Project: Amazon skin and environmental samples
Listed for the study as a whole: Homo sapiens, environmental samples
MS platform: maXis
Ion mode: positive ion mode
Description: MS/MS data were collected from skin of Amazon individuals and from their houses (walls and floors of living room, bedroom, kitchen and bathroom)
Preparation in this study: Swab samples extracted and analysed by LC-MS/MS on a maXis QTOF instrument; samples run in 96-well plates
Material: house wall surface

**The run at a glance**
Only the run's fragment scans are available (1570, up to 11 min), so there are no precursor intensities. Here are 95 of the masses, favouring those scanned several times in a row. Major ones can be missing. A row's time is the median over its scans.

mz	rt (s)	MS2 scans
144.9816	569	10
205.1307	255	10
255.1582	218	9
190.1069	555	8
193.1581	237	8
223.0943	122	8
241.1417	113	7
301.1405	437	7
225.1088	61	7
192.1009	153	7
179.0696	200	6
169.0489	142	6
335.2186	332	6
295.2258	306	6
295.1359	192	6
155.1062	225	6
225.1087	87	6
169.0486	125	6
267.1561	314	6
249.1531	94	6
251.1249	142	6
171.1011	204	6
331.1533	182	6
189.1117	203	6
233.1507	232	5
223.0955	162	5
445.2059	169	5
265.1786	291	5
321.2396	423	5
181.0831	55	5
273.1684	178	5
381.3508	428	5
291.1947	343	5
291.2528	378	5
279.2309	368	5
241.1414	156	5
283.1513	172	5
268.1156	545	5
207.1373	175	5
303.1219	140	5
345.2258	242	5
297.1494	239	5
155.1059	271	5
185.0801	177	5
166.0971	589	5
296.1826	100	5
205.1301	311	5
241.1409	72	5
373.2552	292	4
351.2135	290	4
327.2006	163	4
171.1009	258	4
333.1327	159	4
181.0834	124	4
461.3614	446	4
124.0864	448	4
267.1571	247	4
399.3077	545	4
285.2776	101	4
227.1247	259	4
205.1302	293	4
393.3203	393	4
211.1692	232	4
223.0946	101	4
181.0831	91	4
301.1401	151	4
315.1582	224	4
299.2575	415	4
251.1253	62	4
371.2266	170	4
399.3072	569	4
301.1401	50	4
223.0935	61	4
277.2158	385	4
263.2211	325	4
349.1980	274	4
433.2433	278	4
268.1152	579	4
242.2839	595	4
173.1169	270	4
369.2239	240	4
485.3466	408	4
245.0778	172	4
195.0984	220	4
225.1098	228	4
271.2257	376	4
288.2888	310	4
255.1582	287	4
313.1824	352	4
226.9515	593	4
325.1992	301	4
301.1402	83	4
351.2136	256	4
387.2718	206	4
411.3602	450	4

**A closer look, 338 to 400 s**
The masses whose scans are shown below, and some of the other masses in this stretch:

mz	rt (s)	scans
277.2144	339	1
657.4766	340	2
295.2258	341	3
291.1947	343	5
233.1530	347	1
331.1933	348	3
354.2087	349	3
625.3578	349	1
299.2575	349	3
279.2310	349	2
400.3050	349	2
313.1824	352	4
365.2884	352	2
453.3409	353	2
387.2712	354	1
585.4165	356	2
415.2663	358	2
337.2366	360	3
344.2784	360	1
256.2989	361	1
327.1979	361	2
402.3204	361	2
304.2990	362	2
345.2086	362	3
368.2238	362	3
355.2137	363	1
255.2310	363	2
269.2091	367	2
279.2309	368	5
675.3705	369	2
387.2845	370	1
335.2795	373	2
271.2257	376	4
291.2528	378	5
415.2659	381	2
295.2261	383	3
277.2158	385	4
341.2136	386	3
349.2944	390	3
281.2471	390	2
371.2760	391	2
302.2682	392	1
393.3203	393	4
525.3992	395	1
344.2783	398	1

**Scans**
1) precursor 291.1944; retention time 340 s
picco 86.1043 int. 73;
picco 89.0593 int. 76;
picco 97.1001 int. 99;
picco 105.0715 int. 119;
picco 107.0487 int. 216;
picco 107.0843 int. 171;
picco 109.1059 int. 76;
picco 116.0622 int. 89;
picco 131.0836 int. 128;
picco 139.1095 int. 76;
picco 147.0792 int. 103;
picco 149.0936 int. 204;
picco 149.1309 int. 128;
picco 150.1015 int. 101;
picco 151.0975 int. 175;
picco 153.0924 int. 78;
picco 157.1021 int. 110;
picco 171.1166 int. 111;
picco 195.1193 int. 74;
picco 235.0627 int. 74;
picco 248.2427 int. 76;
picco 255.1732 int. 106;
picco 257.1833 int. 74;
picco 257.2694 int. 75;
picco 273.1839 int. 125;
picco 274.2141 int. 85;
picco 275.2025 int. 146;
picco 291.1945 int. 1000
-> Ion formula C18H27O3+; adduct and structure open. A better scan would help confirm this.

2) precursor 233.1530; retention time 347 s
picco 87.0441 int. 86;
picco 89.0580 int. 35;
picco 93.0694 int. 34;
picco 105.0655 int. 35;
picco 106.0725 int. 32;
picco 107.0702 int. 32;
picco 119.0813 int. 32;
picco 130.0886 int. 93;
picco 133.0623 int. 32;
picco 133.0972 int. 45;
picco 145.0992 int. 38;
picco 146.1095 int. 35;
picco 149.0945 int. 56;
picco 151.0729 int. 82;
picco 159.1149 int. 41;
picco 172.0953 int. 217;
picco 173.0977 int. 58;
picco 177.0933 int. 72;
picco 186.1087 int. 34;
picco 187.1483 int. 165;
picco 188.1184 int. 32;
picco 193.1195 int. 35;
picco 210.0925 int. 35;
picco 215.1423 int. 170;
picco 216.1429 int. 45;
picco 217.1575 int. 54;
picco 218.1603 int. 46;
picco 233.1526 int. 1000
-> Ion formula C15H21O2+; adduct and structure open.

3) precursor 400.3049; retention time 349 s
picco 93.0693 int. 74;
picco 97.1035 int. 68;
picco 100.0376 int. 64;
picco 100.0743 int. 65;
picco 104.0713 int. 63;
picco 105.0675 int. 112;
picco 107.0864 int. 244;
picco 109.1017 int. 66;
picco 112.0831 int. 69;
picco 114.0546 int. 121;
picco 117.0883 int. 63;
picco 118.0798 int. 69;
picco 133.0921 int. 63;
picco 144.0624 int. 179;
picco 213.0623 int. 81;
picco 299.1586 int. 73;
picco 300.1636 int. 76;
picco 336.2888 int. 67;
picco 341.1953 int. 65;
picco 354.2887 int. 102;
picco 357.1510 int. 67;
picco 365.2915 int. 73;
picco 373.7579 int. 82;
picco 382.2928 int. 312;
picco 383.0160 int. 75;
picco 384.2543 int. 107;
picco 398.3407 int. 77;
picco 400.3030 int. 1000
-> Ion formula probably C22H42NO5+. A better scan would help confirm this.

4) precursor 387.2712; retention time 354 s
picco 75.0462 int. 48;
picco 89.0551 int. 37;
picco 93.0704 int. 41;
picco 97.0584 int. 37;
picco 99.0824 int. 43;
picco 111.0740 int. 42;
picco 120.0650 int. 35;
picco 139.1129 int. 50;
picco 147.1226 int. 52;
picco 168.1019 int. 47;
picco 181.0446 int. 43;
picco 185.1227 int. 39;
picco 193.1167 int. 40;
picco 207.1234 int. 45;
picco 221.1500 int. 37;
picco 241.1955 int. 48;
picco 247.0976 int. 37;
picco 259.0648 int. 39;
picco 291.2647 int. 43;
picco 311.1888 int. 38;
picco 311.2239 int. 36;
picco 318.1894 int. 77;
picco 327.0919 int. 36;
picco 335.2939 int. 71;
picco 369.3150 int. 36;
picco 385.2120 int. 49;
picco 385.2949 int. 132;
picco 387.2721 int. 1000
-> By mass alone: 120.0650 C4H10NO3+, 93.0704 C7H9+.

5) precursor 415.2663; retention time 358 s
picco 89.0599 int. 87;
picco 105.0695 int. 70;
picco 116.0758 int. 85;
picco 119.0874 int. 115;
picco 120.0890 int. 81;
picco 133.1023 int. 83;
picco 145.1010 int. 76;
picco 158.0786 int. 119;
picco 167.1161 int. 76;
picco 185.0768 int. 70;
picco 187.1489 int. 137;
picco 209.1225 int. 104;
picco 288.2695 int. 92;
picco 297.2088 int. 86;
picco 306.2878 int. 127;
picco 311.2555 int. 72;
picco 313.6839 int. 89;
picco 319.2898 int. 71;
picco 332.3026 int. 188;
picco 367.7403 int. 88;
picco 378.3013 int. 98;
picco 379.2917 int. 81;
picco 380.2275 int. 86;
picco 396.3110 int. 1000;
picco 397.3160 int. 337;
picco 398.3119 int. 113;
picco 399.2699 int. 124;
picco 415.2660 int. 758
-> By mass alone: 145.1010 C11H13+, 105.0695 C8H9+, 89.0599 C4H9O2+.

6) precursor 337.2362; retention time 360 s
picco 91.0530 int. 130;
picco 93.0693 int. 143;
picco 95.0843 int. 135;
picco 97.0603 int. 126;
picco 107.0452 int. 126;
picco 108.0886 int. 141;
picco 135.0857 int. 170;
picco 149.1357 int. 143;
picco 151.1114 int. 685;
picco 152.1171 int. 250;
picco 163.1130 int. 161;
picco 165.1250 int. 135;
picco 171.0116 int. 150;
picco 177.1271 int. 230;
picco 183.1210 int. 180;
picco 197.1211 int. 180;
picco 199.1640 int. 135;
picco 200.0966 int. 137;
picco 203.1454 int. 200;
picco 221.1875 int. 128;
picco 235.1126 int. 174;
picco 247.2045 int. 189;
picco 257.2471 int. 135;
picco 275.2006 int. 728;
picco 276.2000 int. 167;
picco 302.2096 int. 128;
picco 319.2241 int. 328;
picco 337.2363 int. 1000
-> Ion formula probably C20H33O4+.

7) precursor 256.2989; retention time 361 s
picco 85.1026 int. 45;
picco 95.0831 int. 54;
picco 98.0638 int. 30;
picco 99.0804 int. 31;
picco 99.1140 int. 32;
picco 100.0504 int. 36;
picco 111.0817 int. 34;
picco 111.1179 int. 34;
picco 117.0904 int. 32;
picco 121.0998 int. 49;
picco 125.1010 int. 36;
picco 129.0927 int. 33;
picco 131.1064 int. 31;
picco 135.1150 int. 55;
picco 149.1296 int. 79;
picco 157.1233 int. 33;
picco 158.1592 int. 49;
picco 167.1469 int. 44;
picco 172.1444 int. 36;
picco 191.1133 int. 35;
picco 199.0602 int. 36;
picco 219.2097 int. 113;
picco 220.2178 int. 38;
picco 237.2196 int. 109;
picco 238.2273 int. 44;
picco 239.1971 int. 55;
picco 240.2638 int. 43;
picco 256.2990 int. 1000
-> Unknown.

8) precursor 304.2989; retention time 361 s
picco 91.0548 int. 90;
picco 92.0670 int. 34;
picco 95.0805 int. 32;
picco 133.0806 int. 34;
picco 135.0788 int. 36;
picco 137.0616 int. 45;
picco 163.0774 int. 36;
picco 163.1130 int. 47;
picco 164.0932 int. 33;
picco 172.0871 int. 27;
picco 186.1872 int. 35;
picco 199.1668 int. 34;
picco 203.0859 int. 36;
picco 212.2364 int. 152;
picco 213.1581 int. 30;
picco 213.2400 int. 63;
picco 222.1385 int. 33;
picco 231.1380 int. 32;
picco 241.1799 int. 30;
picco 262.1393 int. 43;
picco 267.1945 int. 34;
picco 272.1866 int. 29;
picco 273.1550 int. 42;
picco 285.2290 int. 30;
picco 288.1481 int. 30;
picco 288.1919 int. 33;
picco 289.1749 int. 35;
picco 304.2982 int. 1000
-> [M]+ of C21H38N; a weak lead is Benzododecinium, CCCCCCCCCCCC[N+](C)(C)Cc1ccccc1 or something close to it.

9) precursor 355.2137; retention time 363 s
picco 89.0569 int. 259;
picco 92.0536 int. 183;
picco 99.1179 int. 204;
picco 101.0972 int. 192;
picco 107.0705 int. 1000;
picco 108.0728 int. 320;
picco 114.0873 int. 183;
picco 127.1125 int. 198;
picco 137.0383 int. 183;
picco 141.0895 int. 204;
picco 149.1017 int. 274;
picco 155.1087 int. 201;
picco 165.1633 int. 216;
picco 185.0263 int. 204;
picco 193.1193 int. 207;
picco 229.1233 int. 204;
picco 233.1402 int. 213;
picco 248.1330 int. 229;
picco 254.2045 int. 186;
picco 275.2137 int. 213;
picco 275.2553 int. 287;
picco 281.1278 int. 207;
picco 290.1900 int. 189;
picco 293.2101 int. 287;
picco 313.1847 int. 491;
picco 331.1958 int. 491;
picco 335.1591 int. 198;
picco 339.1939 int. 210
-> Ion formula probably C16H35O6S+. A better scan would help confirm this. Some main peaks are unassigned, so the spectrum may be mixed.

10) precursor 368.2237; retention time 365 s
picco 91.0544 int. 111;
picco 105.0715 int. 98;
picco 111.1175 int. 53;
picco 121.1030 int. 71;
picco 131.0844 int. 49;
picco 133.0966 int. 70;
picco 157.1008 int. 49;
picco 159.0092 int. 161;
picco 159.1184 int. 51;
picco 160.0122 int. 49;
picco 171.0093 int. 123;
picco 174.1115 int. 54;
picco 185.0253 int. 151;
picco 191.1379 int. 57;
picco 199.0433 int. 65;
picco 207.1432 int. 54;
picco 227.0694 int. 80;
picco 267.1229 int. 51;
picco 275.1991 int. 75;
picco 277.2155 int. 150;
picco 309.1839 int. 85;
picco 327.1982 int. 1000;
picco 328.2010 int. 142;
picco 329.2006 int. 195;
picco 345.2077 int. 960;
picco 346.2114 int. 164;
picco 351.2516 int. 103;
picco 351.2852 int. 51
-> By mass alone: 133.0966 C5H13N2O2+, 111.1175 C8H15+, 91.0544 C7H7+.

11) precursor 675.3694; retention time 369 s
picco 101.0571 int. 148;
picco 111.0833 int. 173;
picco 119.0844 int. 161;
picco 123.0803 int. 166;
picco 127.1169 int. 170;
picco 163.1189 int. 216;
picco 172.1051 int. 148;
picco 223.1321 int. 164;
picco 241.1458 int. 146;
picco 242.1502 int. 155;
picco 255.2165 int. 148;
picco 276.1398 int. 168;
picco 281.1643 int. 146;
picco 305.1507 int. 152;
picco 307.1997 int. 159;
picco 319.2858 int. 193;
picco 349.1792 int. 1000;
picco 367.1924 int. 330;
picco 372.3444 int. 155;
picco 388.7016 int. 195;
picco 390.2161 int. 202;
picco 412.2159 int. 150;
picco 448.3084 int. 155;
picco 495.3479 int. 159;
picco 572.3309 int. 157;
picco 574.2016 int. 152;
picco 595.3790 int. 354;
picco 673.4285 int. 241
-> Ion formula probably C35H56NaO11+. Another ion of the same compound would help confirm this.

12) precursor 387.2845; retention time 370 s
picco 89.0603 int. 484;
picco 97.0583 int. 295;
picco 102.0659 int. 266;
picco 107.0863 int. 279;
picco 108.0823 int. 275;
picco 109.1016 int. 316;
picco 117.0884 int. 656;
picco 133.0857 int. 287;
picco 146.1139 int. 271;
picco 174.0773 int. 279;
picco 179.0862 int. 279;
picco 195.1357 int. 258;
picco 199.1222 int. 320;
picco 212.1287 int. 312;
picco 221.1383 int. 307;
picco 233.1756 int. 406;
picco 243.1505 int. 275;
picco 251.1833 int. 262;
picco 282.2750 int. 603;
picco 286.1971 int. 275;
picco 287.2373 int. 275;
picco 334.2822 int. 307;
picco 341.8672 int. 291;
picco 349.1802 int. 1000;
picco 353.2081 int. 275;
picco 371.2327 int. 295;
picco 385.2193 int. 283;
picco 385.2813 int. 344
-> By mass alone: 109.1016 C8H13+, 107.0863 C8H11+, 102.0659 C3H8N3O+, 89.0603 C4H9O2+. Possible markers: 89.0603 (polyethylene glycol unit).

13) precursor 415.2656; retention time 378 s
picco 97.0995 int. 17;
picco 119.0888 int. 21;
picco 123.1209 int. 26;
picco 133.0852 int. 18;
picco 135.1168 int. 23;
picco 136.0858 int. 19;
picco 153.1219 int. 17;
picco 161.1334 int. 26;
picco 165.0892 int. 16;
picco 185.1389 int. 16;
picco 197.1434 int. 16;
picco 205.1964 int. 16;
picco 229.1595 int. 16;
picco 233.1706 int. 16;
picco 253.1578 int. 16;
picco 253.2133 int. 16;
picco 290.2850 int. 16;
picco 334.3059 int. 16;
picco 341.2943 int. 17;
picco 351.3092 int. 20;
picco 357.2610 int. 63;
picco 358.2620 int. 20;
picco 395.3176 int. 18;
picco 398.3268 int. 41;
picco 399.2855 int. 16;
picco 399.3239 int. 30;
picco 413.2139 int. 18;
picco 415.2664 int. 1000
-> Mass differences fit C6H10O5 to 253.2133. By mass alone: 161.1334 C12H17+, 135.1168 C10H15+.

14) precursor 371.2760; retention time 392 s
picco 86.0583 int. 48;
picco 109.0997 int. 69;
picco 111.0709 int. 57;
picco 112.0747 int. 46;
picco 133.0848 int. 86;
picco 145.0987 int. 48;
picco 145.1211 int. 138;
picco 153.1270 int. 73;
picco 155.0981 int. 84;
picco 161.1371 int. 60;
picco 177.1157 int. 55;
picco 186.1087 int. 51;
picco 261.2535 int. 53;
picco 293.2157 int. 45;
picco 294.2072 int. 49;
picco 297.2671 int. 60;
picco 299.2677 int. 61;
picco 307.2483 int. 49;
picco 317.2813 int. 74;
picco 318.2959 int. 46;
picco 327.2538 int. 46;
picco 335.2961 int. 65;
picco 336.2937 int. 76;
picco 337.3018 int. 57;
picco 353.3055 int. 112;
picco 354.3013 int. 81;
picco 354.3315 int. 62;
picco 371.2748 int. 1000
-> Ion formula probably C19H40NaO5+. Another ion of the same compound would help confirm this.

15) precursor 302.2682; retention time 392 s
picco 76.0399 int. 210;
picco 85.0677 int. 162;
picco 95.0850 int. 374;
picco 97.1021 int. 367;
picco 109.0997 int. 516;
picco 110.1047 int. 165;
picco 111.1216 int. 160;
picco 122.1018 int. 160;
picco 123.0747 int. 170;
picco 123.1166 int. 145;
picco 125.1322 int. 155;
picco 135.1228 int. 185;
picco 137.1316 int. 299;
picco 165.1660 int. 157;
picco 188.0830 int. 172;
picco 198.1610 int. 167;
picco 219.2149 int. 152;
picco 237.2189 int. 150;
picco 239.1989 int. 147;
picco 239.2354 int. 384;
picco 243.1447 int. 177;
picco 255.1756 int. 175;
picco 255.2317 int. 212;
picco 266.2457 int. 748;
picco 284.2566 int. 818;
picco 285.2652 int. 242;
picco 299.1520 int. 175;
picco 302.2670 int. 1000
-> Ion formula probably C17H36NO3+.

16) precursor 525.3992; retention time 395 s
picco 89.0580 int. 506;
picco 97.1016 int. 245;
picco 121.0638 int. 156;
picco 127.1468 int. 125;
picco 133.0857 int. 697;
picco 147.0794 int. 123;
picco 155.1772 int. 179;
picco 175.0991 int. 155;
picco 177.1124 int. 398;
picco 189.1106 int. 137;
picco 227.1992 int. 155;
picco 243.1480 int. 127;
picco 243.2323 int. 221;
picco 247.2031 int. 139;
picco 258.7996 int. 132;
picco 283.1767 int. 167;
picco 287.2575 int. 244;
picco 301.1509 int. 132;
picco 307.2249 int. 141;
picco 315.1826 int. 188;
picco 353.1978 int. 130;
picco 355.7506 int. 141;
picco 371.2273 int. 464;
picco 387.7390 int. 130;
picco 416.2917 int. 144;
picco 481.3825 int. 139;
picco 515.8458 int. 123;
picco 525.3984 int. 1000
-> Ion formula probably C27H57O9+.

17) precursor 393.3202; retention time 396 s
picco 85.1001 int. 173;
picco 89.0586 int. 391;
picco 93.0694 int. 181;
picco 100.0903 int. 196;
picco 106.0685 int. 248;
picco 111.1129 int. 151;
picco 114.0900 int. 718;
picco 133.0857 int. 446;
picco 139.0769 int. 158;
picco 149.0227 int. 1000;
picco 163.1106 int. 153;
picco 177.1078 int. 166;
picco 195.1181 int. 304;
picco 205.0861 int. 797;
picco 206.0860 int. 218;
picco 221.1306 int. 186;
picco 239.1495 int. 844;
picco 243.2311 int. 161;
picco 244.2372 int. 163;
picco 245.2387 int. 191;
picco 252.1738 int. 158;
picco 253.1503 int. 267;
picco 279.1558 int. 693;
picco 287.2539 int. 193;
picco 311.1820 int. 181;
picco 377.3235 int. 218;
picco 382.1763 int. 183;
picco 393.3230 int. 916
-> Ion formula C21H45O6+; adduct and structure open. A better scan would help confirm this.

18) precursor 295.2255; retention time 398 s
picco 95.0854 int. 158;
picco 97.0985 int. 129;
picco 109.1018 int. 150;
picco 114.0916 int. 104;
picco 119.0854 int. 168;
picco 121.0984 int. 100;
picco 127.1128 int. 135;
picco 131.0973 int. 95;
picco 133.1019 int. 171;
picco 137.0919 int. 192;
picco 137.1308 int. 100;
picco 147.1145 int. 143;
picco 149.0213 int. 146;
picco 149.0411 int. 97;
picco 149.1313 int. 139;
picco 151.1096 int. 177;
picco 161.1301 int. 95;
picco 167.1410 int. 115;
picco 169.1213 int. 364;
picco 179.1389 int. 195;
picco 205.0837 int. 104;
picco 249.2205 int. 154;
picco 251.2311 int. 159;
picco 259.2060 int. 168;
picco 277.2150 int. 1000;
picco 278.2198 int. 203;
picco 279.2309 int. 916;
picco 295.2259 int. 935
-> Ion formula probably C18H31O3+.

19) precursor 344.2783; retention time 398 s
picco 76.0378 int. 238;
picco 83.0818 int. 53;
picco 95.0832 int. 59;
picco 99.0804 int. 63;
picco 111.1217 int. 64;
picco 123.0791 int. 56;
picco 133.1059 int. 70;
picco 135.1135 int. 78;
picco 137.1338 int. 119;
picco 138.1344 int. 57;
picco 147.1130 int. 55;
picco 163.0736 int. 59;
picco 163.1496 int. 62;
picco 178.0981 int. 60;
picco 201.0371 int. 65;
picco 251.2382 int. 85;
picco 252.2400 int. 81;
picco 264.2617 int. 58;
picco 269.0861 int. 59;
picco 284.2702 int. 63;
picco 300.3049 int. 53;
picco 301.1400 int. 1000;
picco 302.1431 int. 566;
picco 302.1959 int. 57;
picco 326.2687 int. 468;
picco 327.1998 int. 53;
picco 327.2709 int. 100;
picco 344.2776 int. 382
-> Ion formula probably C19H38NO4+. A better scan would help confirm this. Some main peaks are unassigned, so the spectrum may be mixed.

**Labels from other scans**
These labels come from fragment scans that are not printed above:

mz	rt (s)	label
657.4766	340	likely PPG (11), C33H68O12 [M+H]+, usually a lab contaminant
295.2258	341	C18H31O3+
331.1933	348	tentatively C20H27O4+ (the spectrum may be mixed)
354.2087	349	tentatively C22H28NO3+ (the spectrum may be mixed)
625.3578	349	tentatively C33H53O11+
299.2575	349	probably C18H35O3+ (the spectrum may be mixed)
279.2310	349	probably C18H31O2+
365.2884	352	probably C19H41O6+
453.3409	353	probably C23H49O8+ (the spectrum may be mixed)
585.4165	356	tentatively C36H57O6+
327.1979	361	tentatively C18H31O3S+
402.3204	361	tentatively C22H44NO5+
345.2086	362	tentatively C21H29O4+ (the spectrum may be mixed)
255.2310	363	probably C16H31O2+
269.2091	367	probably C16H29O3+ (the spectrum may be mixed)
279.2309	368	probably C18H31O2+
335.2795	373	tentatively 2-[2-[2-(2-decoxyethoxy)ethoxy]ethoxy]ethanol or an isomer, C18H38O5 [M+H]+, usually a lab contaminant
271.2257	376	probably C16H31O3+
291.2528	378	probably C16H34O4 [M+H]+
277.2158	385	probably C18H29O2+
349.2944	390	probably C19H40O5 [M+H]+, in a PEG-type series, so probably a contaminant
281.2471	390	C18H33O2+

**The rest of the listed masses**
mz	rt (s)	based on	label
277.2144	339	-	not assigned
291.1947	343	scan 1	probably C18H27O3+
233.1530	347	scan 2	probably C15H21O2+
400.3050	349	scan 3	tentatively C22H42NO5+
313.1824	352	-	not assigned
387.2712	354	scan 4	not assigned
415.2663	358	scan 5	not assigned
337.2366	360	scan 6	tentatively C20H33O4+
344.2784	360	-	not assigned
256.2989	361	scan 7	not assigned
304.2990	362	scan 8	tentatively Benzododecinium or an isomer, C21H38N [M]+, usually a lab contaminant
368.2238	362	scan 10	not assigned
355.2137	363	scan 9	tentatively C16H35O6S+ (the spectrum may be mixed)
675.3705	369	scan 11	tentatively C35H56NaO11+
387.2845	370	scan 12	not assigned
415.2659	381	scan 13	not assigned
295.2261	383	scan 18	tentatively C18H31O3+
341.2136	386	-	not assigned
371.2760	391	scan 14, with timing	probably [M+Na]+ of the molecule that gives 349.2944 (C19H40O5), in a PEG-type series, so probably a contaminant
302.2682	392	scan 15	tentatively C17H36NO3+
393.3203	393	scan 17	probably C21H45O6+, in a PEG-type series, so probably a contaminant
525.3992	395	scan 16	tentatively C27H57O9+, in a PEG-type series, so probably a contaminant
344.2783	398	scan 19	tentatively C19H38NO4+ (the spectrum may be mixed)

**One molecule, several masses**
- At 390 s, 2 masses probably come from one molecule, C19H40O5, in a PEG-type series, so probably a contaminant: 349.2944 [M+H]+ and 371.2760 [M+Na]+.